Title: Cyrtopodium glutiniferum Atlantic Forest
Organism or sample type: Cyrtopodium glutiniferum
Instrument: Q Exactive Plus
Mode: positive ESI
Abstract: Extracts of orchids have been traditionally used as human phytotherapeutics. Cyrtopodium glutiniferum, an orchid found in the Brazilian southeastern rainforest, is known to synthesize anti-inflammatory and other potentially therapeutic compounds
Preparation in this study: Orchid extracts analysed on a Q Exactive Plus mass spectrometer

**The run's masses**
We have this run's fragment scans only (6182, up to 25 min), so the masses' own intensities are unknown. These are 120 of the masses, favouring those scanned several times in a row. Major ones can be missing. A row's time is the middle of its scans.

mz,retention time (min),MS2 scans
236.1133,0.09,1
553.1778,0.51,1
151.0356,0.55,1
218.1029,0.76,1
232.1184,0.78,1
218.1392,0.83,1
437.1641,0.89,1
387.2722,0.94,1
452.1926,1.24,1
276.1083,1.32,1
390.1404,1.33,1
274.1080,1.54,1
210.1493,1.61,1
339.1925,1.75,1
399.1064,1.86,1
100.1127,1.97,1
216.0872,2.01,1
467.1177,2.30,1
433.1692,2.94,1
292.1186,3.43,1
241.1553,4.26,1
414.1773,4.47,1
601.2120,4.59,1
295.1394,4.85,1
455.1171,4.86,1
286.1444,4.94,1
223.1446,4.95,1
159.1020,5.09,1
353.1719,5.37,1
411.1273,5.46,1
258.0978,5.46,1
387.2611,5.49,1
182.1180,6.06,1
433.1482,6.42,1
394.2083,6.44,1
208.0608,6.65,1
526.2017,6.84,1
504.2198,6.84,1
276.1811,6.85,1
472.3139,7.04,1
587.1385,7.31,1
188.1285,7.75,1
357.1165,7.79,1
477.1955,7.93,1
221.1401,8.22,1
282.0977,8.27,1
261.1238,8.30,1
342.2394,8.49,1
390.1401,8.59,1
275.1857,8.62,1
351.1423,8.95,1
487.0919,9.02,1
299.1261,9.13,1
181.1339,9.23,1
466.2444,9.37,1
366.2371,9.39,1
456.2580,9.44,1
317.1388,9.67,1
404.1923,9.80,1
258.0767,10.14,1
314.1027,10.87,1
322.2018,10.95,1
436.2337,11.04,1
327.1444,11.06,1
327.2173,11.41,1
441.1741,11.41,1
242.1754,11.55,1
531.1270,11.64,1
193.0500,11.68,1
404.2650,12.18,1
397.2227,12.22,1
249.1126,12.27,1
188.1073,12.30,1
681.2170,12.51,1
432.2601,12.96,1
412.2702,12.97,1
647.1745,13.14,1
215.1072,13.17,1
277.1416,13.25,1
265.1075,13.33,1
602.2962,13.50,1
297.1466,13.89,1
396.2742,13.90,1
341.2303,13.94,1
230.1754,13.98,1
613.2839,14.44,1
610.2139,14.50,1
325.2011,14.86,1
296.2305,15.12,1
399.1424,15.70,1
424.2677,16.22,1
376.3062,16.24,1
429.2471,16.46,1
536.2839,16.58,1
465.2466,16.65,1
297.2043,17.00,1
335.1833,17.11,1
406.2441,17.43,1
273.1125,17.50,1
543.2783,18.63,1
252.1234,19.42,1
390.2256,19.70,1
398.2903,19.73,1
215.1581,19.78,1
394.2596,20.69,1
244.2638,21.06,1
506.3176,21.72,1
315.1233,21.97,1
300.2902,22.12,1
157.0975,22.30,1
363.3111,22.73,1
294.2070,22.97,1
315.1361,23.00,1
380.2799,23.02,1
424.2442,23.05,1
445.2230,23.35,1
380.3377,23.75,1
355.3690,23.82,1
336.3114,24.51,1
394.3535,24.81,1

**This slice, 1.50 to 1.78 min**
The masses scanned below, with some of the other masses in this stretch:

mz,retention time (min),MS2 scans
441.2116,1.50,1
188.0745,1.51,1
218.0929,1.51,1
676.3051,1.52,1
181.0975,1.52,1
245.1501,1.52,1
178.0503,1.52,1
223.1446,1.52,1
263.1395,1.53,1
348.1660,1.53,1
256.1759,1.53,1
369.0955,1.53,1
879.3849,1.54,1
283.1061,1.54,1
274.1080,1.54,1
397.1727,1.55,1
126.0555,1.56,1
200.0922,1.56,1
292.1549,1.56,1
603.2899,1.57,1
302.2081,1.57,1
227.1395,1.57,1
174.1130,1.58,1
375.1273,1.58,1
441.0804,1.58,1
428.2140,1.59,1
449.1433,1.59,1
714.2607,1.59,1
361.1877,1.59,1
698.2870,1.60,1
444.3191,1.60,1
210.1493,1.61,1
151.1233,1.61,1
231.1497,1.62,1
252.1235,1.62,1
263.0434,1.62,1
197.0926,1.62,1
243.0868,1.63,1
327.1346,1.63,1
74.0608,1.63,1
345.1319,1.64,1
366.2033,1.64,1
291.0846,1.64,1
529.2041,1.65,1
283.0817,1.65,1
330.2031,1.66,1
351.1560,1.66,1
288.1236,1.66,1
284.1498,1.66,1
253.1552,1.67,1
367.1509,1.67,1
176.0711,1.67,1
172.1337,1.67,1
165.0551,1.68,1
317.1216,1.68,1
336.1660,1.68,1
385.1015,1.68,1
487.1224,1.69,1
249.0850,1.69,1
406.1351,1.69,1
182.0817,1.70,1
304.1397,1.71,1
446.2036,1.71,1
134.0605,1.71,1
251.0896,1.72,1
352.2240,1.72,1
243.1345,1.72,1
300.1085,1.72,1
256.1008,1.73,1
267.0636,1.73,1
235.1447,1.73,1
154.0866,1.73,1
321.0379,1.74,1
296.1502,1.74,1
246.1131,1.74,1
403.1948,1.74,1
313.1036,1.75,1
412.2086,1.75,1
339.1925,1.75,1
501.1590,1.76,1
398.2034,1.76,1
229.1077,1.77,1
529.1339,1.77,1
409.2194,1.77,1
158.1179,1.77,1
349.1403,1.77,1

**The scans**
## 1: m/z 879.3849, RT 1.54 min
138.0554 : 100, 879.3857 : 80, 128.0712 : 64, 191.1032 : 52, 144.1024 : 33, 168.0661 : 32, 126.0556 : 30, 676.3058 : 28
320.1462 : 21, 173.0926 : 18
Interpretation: C36H59N6O19+; most likely C36H58N6O19 as [M+H]+. No structure assigned. Class: Carboxylic acids and derivatives.
Assigned peaks:
126.0556 C6H8NO2+
128.0712 C6H10NO2+
138.0554 C7H8NO2+
144.1024 C7H14NO2+
168.0661 C8H10NO3+
173.0926 C7H13N2O3+
191.1032 C7H15N2O4+
320.1462 C12H22N3O7+
879.3857 C36H59N6O19+ (precursor)
Ranked candidates for C36H58N6O19 [M+H]+:
CC(=O)NC1C(OC2C3COC(O3)C(NC(C)=O)C2OC(C)C(=O)NC(C(=O)NC(CCC(=O)NC(CCCC(N)C(=O)O)C(=O)O)C(=O)O)C(C)C)OC(CO)C(O)C1O (in silico), p=0.17
other, p=0.83

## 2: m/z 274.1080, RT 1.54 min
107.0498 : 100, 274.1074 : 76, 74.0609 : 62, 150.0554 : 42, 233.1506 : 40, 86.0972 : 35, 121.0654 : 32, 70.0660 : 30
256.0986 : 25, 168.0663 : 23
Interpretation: The ion is C15H16NO4+.
Assigned peaks:
70.0660 C4H8N+
74.0609 C3H8NO+
107.0498 C7H7O+
121.0654 C8H9O+
150.0554 C8H8NO2+
168.0663 C8H10NO3+
256.0986 C15H14NO3+ loss of H2O
274.1074 C15H16NO4+ (precursor)

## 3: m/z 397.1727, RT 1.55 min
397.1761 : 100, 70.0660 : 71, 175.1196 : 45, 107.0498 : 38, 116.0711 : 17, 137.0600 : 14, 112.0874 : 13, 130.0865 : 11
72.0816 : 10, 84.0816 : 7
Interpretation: C17H25N4O7+; most likely C17H24N4O7 as [M+H]+. No structure assigned. Class: Carboxylic acids and derivatives.
Assigned peaks:
70.0660 C4H8N+
72.0816 C4H10N+
84.0816 C5H10N+
107.0498 C7H7O+
112.0874 C5H10N3+
116.0711 C5H10NO2+
130.0865 C6H12NO2+
137.0600 C8H9O2+
175.1196 C6H15N4O2+
397.1761 C17H25N4O7+ (precursor)
Ranked candidates for C17H24N4O7 [M+H]+:
N=C(N)NCCCC(NC(=O)C(O)(CC(=O)O)Cc1ccc(O)cc1)C(=O)O (in silico), p=0.18
other, p=0.82

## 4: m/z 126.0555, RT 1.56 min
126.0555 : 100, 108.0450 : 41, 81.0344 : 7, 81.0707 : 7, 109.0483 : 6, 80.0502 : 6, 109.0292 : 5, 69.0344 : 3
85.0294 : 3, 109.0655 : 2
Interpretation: The ion is C6H8NO2+.
Assigned peaks:
69.0344 C4H5O+ loss of C2H3NO
80.0502 C5H6N+ loss of CH2O2
81.0344 C5H5O+ loss of CH3NO
85.0294 C4H5O2+ loss of C2H3N
108.0450 C6H6NO+ loss of H2O
109.0292 C6H5O2+ loss of NH3
126.0555 C6H8NO2+ (precursor)

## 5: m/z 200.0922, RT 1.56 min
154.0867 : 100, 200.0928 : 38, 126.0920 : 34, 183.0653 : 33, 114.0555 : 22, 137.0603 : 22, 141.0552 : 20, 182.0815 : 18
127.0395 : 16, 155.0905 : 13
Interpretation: C9H14NO4+; most likely C9H13NO4 as [M+H]+. No structure assigned. This scan alone may not settle the call.
Assigned peaks:
114.0555 C5H8NO2+ loss of C4H6O2
126.0920 C7H12NO+ loss of C2H2O3
127.0395 C6H7O3+ loss of C3H7NO
137.0603 C8H9O2+ loss of CH5NO2
141.0552 C7H9O3+ loss of C2H5NO
154.0867 C8H12NO2+ loss of CH2O2
182.0815 C9H12NO3+ loss of H2O
183.0653 C9H11O4+ loss of NH3
200.0928 C9H14NO4+ (precursor)

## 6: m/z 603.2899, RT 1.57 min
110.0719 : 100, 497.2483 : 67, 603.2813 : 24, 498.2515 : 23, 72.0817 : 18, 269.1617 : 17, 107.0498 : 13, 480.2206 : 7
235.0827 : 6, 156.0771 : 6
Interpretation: C27H39N8O8+; most likely C27H38N8O8 as [M+H]+. No structure assigned. Class: Polypeptides.
Assigned peaks:
72.0817 C4H10N+
107.0498 C7H7O+
110.0719 C5H8N3+
156.0771 C6H10N3O2+
235.0827 C9H15O7+
497.2483 C20H33N8O7+

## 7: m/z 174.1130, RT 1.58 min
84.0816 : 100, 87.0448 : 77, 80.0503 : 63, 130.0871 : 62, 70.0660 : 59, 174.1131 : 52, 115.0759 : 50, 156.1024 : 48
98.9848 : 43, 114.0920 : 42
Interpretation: C8H16NO3+; most likely C8H15NO3 as [M+H]+. No structure assigned.
Assigned peaks:
70.0660 C4H8N+
80.0503 C5H6N+
84.0816 C5H10N+ loss of C3H6O3
87.0448 C4H7O2+ loss of C4H9NO
114.0920 C6H12NO+ loss of C2H4O2
115.0759 C6H11O2+ loss of C2H5NO
130.0871 C6H12NO2+ loss of C2H4O
156.1024 C8H14NO2+ loss of H2O
174.1131 C8H16NO3+ (precursor)
Ranked candidates for C8H15NO3 [M+H]+:
CC(=O)CC(C)NC(C)C(=O)O, p=0.15
other, p=0.85

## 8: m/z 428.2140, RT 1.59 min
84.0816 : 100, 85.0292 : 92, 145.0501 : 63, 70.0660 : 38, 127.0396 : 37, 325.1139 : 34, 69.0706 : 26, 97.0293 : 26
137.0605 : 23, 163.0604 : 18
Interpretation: The ion is C17H34NO11+.
Assigned peaks:
69.0706 C5H9+
85.0292 C4H5O2+
97.0293 C5H5O2+
127.0396 C6H7O3+
137.0605 C8H9O2+
145.0501 C6H9O4+
163.0604 C6H11O5+
325.1139 C12H21O10+

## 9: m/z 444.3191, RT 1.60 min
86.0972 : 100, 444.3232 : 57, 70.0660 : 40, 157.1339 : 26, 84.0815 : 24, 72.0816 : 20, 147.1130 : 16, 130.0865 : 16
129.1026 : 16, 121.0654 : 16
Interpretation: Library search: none. Tentative formulas, best first: C21H42N5O5+, score 0.37. Small ions: 157.1339 C8H17N2O+, 130.0865 C6H12NO2+, 129.1026 C6H13N2O+, 121.0654 C8H9O+, 86.0972 C5H12N+, 84.0815 C5H10N+, 72.0816 C4H10N+, 70.0660 C4H8N+.

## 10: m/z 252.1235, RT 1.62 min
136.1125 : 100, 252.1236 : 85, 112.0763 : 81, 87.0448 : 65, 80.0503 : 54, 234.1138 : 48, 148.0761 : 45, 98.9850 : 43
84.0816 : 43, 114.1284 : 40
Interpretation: C13H18NO4+; most likely C13H17NO4 as [M+H]+. No structure assigned.
Assigned peaks:
80.0503 C5H6N+
84.0816 C5H10N+
87.0448 C4H7O2+
112.0763 C6H10NO+
136.1125 C9H14N+
148.0761 C9H10NO+
234.1138 C13H16NO3+ loss of H2O
252.1236 C13H18NO4+ (precursor)

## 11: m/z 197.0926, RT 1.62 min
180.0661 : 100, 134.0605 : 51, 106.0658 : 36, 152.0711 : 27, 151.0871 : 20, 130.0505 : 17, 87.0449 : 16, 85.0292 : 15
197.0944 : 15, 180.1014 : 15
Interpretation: The ion is C9H13N2O3+.
Assigned peaks:
85.0292 C4H5O2+
87.0449 C4H7O2+
106.0658 C7H8N+ loss of C2H5NO3
130.0505 C5H8NO3+ loss of C4H5N
134.0605 C8H8NO+ loss of CH5NO2
151.0871 C8H11N2O+ loss of CH2O2
152.0711 C8H10NO2+ loss of CH3NO
180.0661 C9H10NO3+ loss of NH3
197.0944 C9H13N2O3+ (precursor)

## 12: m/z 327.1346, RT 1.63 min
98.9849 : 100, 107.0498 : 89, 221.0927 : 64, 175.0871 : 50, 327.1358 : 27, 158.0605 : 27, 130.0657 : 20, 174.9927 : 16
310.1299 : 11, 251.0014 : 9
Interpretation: C18H19N2O4+; most likely C18H18N2O4 as [M+H]+. No structure assigned.
Assigned peaks:
107.0498 C7H7O+
130.0657 C9H8N+
158.0605 C10H8NO+
175.0871 C10H11N2O+
221.0927 C11H13N2O3+
327.1358 C18H19N2O4+ (precursor)

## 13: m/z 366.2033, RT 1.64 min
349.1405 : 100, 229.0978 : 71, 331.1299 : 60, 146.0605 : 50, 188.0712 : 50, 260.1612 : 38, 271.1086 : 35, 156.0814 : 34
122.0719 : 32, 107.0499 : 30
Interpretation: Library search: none. Formula: undetermined. Small ions: 156.0814 C11H10N+, 146.0605 C9H8NO+, 122.0719 C6H8N3+, 107.0499 C7H7O+.

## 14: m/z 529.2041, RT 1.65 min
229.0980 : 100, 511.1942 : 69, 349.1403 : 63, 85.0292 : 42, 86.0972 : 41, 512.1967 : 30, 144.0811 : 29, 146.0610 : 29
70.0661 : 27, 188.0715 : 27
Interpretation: C23H33N2O12+; most likely C23H32N2O12 as [M+H]+. No structure assigned.
Assigned peaks:
70.0661 C4H8N+
85.0292 C4H5O2+
86.0972 C5H12N+
144.0811 C10H10N+
146.0610 C9H8NO+
188.0715 C11H10NO2+
229.0980 C13H13N2O2+
349.1403 C17H21N2O6+
511.1942 C23H31N2O11+ loss of H2O

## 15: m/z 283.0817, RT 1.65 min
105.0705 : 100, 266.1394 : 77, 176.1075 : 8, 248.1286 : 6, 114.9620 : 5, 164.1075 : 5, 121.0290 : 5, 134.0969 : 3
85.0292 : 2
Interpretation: Best ion formula, uncertain: C13H15O7+. This ion alone may not settle the call.
Assigned peaks:
105.0705 C8H9+
121.0290 C7H5O2+

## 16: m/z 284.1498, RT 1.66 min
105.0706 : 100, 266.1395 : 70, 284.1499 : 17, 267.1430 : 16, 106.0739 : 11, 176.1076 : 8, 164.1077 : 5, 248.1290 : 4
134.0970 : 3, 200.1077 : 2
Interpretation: C14H22NO5+; most likely C14H21NO5 as [M+H]+. No structure assigned.
Assigned peaks:
105.0706 C8H9+
164.1077 C10H14NO+
176.1076 C11H14NO+
248.1290 C14H18NO3+ loss of 2 H2O
266.1395 C14H20NO4+ loss of H2O
284.1499 C14H22NO5+ (precursor)
Ranked candidates for C14H21NO5 [M+H]+:
3,4,5,6-tetrahydroxy-2-(2-phenylethylamino)hexanal, O=CC(NCCc1ccccc1)C(O)C(O)C(O)CO, p=0.11
OCC1OC(O)(CNCCc2ccccc2)C(O)C1O (in silico), p=0.05
OC1COC(O)(CNCCc2ccccc2)C(O)C1O (in silico), p=0.05
OCC1(O)OC(CNCCc2ccccc2)C(O)C1O, p=0.03
other, p=0.76

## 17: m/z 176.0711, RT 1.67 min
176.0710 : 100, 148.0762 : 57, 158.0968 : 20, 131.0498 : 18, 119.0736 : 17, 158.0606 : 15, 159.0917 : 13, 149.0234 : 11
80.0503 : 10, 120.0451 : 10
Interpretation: The ion is C10H10NO2+.
Assigned peaks:
80.0503 C5H6N+ loss of C5H4O2
119.0736 C8H9N+•
120.0451 C7H6NO+ loss of C3H4O
131.0498 C9H7O+ loss of CH3NO
148.0762 C9H10NO+ loss of CO
158.0606 C10H8NO+ loss of H2O
176.0710 C10H10NO2+ (precursor)

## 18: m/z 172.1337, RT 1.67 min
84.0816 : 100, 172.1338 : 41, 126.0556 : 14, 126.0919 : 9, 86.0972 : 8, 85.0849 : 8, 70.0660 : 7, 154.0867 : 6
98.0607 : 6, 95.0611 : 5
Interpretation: C9H18NO2+; most likely C9H17NO2 as [M+H]+. No structure assigned.
Assigned peaks:
70.0660 C4H8N+
84.0816 C5H10N+ loss of C4H8O2
86.0972 C5H12N+ loss of C4H6O2
98.0607 C5H8NO+ loss of C4H10O
126.0919 C7H12NO+ loss of C2H6O
172.1338 C9H18NO2+ (precursor)

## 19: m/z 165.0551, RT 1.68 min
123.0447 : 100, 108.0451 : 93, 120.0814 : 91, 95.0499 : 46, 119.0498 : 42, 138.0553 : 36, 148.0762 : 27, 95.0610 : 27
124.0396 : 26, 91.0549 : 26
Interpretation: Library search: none. Formula: undetermined. Mass differences fit C2H2O to 123.0447, CH2O2 to 119.0498, C2H2O3 to 91.0549. Small ions: 124.0396 C6H6NO2+, 123.0447 C7H7O2+, 108.0451 C6H6NO+, 95.0610 C5H7N2+, 95.0499 C6H7O+, 91.0549 C7H7+.

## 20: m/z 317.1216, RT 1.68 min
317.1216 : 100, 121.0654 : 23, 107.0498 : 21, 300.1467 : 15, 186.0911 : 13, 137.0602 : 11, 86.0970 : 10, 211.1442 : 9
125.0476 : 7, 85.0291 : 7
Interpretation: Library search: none. Formula: undetermined. Small ions: 121.0654 C8H9O+, 107.0498 C7H7O+, 86.0970 C5H12N+, 85.0291 C4H5O2+.

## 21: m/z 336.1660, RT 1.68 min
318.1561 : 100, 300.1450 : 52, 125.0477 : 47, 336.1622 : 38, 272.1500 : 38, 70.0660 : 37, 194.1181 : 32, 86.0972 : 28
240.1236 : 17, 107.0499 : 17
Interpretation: C14H26NO8+; most likely C14H25NO8 as [M+H]+. No structure assigned. Class: Carboxylic acids and derivatives.
Assigned peaks:
70.0660 C4H8N+
86.0972 C5H12N+
107.0499 C7H7O+
125.0477 C6H7NO2+•
194.1181 C11H16NO2+
240.1236 C12H18NO4+
272.1500 C13H22NO5+ loss of CH2O2 + H2O
300.1450 C14H22NO6+ loss of 2 H2O
318.1561 C14H24NO7+ loss of H2O

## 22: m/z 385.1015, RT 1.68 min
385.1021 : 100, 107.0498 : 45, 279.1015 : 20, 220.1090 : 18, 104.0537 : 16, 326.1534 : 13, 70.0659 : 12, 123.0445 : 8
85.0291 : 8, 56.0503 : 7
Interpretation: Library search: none. Formula: undetermined. Small ions: 123.0445 C7H7O2+, 107.0498 C7H7O+, 85.0291 C4H5O2+, 70.0659 C4H8N+.

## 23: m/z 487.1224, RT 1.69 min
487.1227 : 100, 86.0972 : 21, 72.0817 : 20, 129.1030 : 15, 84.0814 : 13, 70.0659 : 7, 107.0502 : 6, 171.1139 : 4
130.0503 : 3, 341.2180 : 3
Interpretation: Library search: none. Formula: undetermined. Small ions: 171.1139 C8H15N2O2+, 130.0503 C5H8NO3+, 129.1030 C6H13N2O+, 107.0502 C7H7O+, 86.0972 C5H12N+, 84.0814 C5H10N+, 70.0659 C4H8N+.

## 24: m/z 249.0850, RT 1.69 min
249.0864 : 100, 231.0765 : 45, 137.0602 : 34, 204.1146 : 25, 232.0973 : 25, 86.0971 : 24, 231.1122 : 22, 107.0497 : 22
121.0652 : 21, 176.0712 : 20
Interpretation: The ion is C10H14N2NaO4+. This ion alone may not settle the call.
Assigned peaks:
86.0971 C5H12N+
107.0497 C7H7O+
121.0652 C8H9O+
137.0602 C8H9O2+
176.0712 C10H10NO2+
249.0864 C10H14N2NaO4+ (precursor)

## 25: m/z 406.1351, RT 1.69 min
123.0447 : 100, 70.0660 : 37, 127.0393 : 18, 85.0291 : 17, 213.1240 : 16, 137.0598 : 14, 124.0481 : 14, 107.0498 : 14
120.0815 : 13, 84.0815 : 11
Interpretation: The ion is C16H24NO11+. Class: Organooxygen compounds.
Assigned peaks:
85.0291 C4H5O2+
107.0498 C7H7O+
123.0447 C7H7O2+
127.0393 C6H7O3+
137.0598 C8H9O2+

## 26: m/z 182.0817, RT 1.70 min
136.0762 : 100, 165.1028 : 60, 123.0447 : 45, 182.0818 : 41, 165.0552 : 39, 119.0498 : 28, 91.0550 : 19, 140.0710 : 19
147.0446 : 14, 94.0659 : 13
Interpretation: C9H12NO3+; most likely C9H11NO3 as [M+H]+. No structure assigned.
Assigned peaks:
91.0550 C7H7+ loss of C2H5NO3
94.0659 C6H8N+ loss of C3H4O3
119.0498 C8H7O+ loss of CH5NO2
123.0447 C7H7O2+ loss of C2H5NO
136.0762 C8H10NO+ loss of CH2O2
140.0710 C7H10NO2+ loss of C2H2O
147.0446 C9H7O2+ loss of H2O + NH3
165.0552 C9H9O3+ loss of NH3
182.0818 C9H12NO3+ (precursor)
Ranked candidates for C9H11NO3 [M+H]+:
Tyrosine, NC(Cc1ccc(O)cc1)C(=O)O, p=0.45
other, p=0.55

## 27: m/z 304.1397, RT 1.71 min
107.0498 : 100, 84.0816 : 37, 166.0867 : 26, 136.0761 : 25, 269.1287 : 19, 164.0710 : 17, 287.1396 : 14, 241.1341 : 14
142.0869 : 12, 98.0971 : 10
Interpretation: The ion is C13H22NO7+.
Assigned peaks:
107.0498 C7H7O+
164.0710 C9H10NO2+
166.0867 C9H12NO2+

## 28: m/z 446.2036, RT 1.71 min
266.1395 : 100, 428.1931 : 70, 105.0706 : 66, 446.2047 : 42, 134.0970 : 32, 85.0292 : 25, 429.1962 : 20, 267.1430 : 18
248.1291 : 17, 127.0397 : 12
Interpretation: The ion is C20H32NO10+. Class: Organooxygen compounds.
Assigned peaks:
85.0292 C4H5O2+
105.0706 C8H9+
127.0397 C6H7O3+
134.0970 C9H12N+
248.1291 C14H18NO3+
266.1395 C14H20NO4+
428.1931 C20H30NO9+ loss of H2O
446.2047 C20H32NO10+ (precursor)

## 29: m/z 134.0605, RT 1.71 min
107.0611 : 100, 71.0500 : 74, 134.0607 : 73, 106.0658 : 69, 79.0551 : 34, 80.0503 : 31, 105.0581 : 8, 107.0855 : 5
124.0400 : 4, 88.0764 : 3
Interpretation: The ion is C8H8NO+.

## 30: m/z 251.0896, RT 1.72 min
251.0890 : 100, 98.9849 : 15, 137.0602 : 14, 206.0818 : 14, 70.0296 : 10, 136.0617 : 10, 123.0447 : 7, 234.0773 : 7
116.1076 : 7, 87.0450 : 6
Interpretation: The ion is C11H16NaO5+. This ion alone may not settle the call.

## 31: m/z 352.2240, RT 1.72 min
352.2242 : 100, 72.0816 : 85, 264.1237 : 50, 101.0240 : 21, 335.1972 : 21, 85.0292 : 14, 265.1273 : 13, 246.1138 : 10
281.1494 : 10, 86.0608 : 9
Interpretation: C18H30N3O4+; most likely C18H29N3O4 as [M+H]+. No structure assigned.
Assigned peaks:
72.0816 C4H10N+
85.0292 C4H5O2+
86.0608 C4H8NO+
101.0240 C4H5O3+
264.1237 C14H18NO4+ loss of C4H12N2
352.2242 C18H30N3O4+ (precursor)

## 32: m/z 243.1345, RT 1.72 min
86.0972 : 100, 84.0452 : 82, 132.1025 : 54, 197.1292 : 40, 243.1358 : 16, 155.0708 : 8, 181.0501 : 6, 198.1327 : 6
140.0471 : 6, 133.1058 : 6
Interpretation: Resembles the [M+H]+ spectrum of Pyroglutamylvaline (CC(C)C(NC(=O)C1CCC(=O)N1)C(=O)O, m/z 229.1183); the precursor differs by +CH2. That gives C11H18N2O4 ([M+H]+). Treat the relationship as a lead only.
Assigned peaks:
84.0452 C4H6NO+
86.0972 C5H12N+
132.1025 C6H14NO2+
197.1292 C10H17N2O2+ loss of CH2O2
243.1358 C11H19N2O4+ (precursor)

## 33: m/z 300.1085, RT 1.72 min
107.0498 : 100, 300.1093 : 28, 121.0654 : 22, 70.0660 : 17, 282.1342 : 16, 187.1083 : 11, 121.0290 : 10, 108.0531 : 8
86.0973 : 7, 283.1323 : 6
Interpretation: Best ion formula, uncertain: C13H18NO7+.
Assigned peaks:
70.0660 C4H8N+
86.0973 C5H12N+
107.0498 C7H7O+
121.0290 C7H5O2+
121.0654 C8H9O+
300.1093 C13H18NO7+ (precursor)

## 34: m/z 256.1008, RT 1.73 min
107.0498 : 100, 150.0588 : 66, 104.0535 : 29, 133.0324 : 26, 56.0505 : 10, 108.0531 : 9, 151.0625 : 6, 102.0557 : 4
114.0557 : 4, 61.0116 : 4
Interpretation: C12H18NO3S+; most likely C12H17NO3S as [M+H]+. No structure assigned. Class: Carboxylic acids and derivatives.
Assigned peaks:
56.0505 C3H6N+
61.0116 C2H5S+
102.0557 C4H8NO2+
104.0535 C4H10NS+
107.0498 C7H7O+
114.0557 C5H8NO2+
133.0324 C5H9O2S+
150.0588 C5H12NO2S+

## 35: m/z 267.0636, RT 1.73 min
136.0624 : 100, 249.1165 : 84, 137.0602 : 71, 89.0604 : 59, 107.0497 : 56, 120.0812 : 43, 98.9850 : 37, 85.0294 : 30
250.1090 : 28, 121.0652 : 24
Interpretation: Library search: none. Formula: undetermined. Small ions: 121.0652 C8H9O+, 120.0812 C8H10N+, 107.0497 C7H7O+, 89.0604 C4H9O2+, 85.0294 C4H5O2+.

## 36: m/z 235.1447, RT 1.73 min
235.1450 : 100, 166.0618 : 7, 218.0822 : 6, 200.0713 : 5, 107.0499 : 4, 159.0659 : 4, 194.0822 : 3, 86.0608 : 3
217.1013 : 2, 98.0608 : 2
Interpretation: Best ion formula, uncertain: C13H19N2O2+. This ion alone may not settle the call.

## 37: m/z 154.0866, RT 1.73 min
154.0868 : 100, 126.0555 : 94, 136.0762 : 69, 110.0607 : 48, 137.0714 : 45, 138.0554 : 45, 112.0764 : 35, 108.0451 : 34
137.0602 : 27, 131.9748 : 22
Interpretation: The ion is C8H12NO2+.
Assigned peaks:
108.0451 C6H6NO+ loss of C2H6O
110.0607 C6H8NO+ loss of C2H4O
112.0764 C6H10NO+ loss of C2H2O
126.0555 C6H8NO2+ loss of C2H4
136.0762 C8H10NO+ loss of H2O
137.0602 C8H9O2+ loss of NH3
138.0554 C7H8NO2+ loss of CH4
154.0868 C8H12NO2+ (precursor)

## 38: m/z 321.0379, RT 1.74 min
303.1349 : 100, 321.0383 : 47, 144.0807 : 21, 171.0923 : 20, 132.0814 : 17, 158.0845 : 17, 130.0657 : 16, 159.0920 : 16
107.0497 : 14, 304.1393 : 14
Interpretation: Best ion formula, uncertain: C13H14KO7+. This ion alone may not settle the call. Some main peaks are unassigned, so the spectrum may be mixed.

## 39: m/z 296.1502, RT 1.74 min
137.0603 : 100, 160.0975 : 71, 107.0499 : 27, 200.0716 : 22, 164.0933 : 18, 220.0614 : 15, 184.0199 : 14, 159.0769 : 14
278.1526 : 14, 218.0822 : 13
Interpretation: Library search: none. Tentative formulas, best first: C15H22NO5+, score 0.53. Under C15H22NO5+: fragment formulas: 218.0822 C12H12NO3+, 200.0716 C12H10NO2+, 164.0933 C6H14NO4+, 160.0975 C7H14NO3+, 137.0603 C8H9O2+, 107.0499 C7H7O+.

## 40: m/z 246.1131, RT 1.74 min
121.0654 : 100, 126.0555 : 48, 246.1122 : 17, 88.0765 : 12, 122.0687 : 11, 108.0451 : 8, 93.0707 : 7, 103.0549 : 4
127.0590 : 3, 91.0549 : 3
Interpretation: Best ion formula, uncertain: C14H16NO3+.
Assigned peaks:
88.0765 C4H10NO+
93.0707 C7H9+
103.0549 C8H7+
108.0451 C6H6NO+
121.0654 C8H9O+
126.0555 C6H8NO2+
246.1122 C14H16NO3+ (precursor)

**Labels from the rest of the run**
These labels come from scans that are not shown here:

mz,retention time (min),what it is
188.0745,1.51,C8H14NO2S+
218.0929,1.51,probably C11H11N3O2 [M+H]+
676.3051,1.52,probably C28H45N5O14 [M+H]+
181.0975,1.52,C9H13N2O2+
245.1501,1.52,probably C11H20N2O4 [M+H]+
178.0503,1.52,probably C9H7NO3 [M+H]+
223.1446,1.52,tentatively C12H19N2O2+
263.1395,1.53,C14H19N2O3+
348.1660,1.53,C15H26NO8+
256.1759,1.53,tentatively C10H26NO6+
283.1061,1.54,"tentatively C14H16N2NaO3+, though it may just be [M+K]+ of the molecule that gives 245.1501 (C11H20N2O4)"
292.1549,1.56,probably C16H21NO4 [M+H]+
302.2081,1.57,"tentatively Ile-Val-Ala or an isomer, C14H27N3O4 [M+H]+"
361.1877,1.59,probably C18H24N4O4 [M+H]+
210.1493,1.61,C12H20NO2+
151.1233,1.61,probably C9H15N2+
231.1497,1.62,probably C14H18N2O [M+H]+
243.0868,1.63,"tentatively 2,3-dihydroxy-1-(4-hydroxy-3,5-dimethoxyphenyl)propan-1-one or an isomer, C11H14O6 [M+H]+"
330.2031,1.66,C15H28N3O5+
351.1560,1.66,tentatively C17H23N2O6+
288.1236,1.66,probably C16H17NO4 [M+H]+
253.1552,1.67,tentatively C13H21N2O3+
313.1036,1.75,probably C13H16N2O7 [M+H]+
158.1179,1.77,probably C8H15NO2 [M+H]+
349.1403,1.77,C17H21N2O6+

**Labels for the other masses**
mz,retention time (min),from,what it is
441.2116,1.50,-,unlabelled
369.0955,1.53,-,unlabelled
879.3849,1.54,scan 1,probably C36H58N6O19 [M+H]+
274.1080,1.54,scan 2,C15H16NO4+
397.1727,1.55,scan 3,probably C17H24N4O7 [M+H]+
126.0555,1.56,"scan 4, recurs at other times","C6H8NO2+ (perhaps background, or a peak's tail)"
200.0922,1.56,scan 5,probably C9H13NO4 [M+H]+
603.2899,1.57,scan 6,probably C27H38N8O8 [M+H]+
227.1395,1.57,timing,probably [M+H-H2O]+ of the molecule that gives 245.1501 (C11H20N2O4)
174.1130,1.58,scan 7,probably C8H15NO3 [M+H]+
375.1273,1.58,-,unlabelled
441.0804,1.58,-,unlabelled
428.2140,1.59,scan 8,C17H34NO11+
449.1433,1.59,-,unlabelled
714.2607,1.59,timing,probably [M+K]+ of the molecule that gives 676.3051 (C28H45N5O14)
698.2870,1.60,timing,probably [M+Na]+ of the molecule that gives 676.3051 (C28H45N5O14)
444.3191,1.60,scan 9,unlabelled
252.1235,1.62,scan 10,probably C13H17NO4 [M+H]+
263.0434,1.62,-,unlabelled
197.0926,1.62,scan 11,C9H13N2O3+
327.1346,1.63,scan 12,probably C18H18N2O4 [M+H]+
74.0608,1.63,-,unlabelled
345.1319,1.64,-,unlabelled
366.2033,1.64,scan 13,unlabelled
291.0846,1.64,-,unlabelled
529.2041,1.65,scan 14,probably C23H32N2O12 [M+H]+
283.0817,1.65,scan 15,tentatively C13H15O7+
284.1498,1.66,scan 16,probably C14H21NO5 [M+H]+
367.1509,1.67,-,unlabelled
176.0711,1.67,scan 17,C10H10NO2+
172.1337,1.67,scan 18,probably C9H17NO2 [M+H]+
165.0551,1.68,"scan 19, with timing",probably [M+H-NH3]+ of the molecule that gives 182.0817 (C9H11NO3)
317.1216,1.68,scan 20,unlabelled
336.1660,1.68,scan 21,probably C14H25NO8 [M+H]+
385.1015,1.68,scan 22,unlabelled
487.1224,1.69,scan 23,unlabelled
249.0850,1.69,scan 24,probably C10H14N2NaO4+
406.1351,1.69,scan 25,C16H24NO11+
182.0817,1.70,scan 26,probably C9H11NO3 [M+H]+
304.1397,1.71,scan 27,C13H22NO7+
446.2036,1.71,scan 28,C20H32NO10+
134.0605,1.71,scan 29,probably C8H8NO+
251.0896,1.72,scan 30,probably C11H16NaO5+
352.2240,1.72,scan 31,probably C18H29N3O4 [M+H]+
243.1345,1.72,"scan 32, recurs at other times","probably C11H18N2O4 [M+H]+ (perhaps background, or a peak's tail)"
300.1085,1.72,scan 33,tentatively C13H18NO7+
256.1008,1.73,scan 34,probably C12H17NO3S [M+H]+
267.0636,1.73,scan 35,unlabelled
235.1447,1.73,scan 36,tentatively C13H19N2O2+
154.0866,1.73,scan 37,C8H12NO2+
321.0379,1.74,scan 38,tentatively C13H14KO7+ (the spectrum may be mixed)
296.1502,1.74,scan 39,unlabelled
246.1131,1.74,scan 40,tentatively C14H16NO3+
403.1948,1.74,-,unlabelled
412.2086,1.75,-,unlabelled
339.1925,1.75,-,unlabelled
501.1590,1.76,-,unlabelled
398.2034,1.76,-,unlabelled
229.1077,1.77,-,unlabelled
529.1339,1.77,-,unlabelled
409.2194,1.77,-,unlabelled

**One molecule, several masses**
- At 1.52 min, 3 masses probably come from one molecule, C28H45N5O14: 676.3051 [M+H]+, 698.2870 [M+Na]+ and 714.2607 [M+K]+.
- At 1.52 min, 2 masses probably come from one molecule, C11H20N2O4: 245.1501 [M+H]+ and 227.1395 [M+H-H2O]+.
- At 1.70 min, 2 masses probably come from one molecule, C9H11NO3: 182.0817 [M+H]+ and 165.0551 [M+H-NH3]+.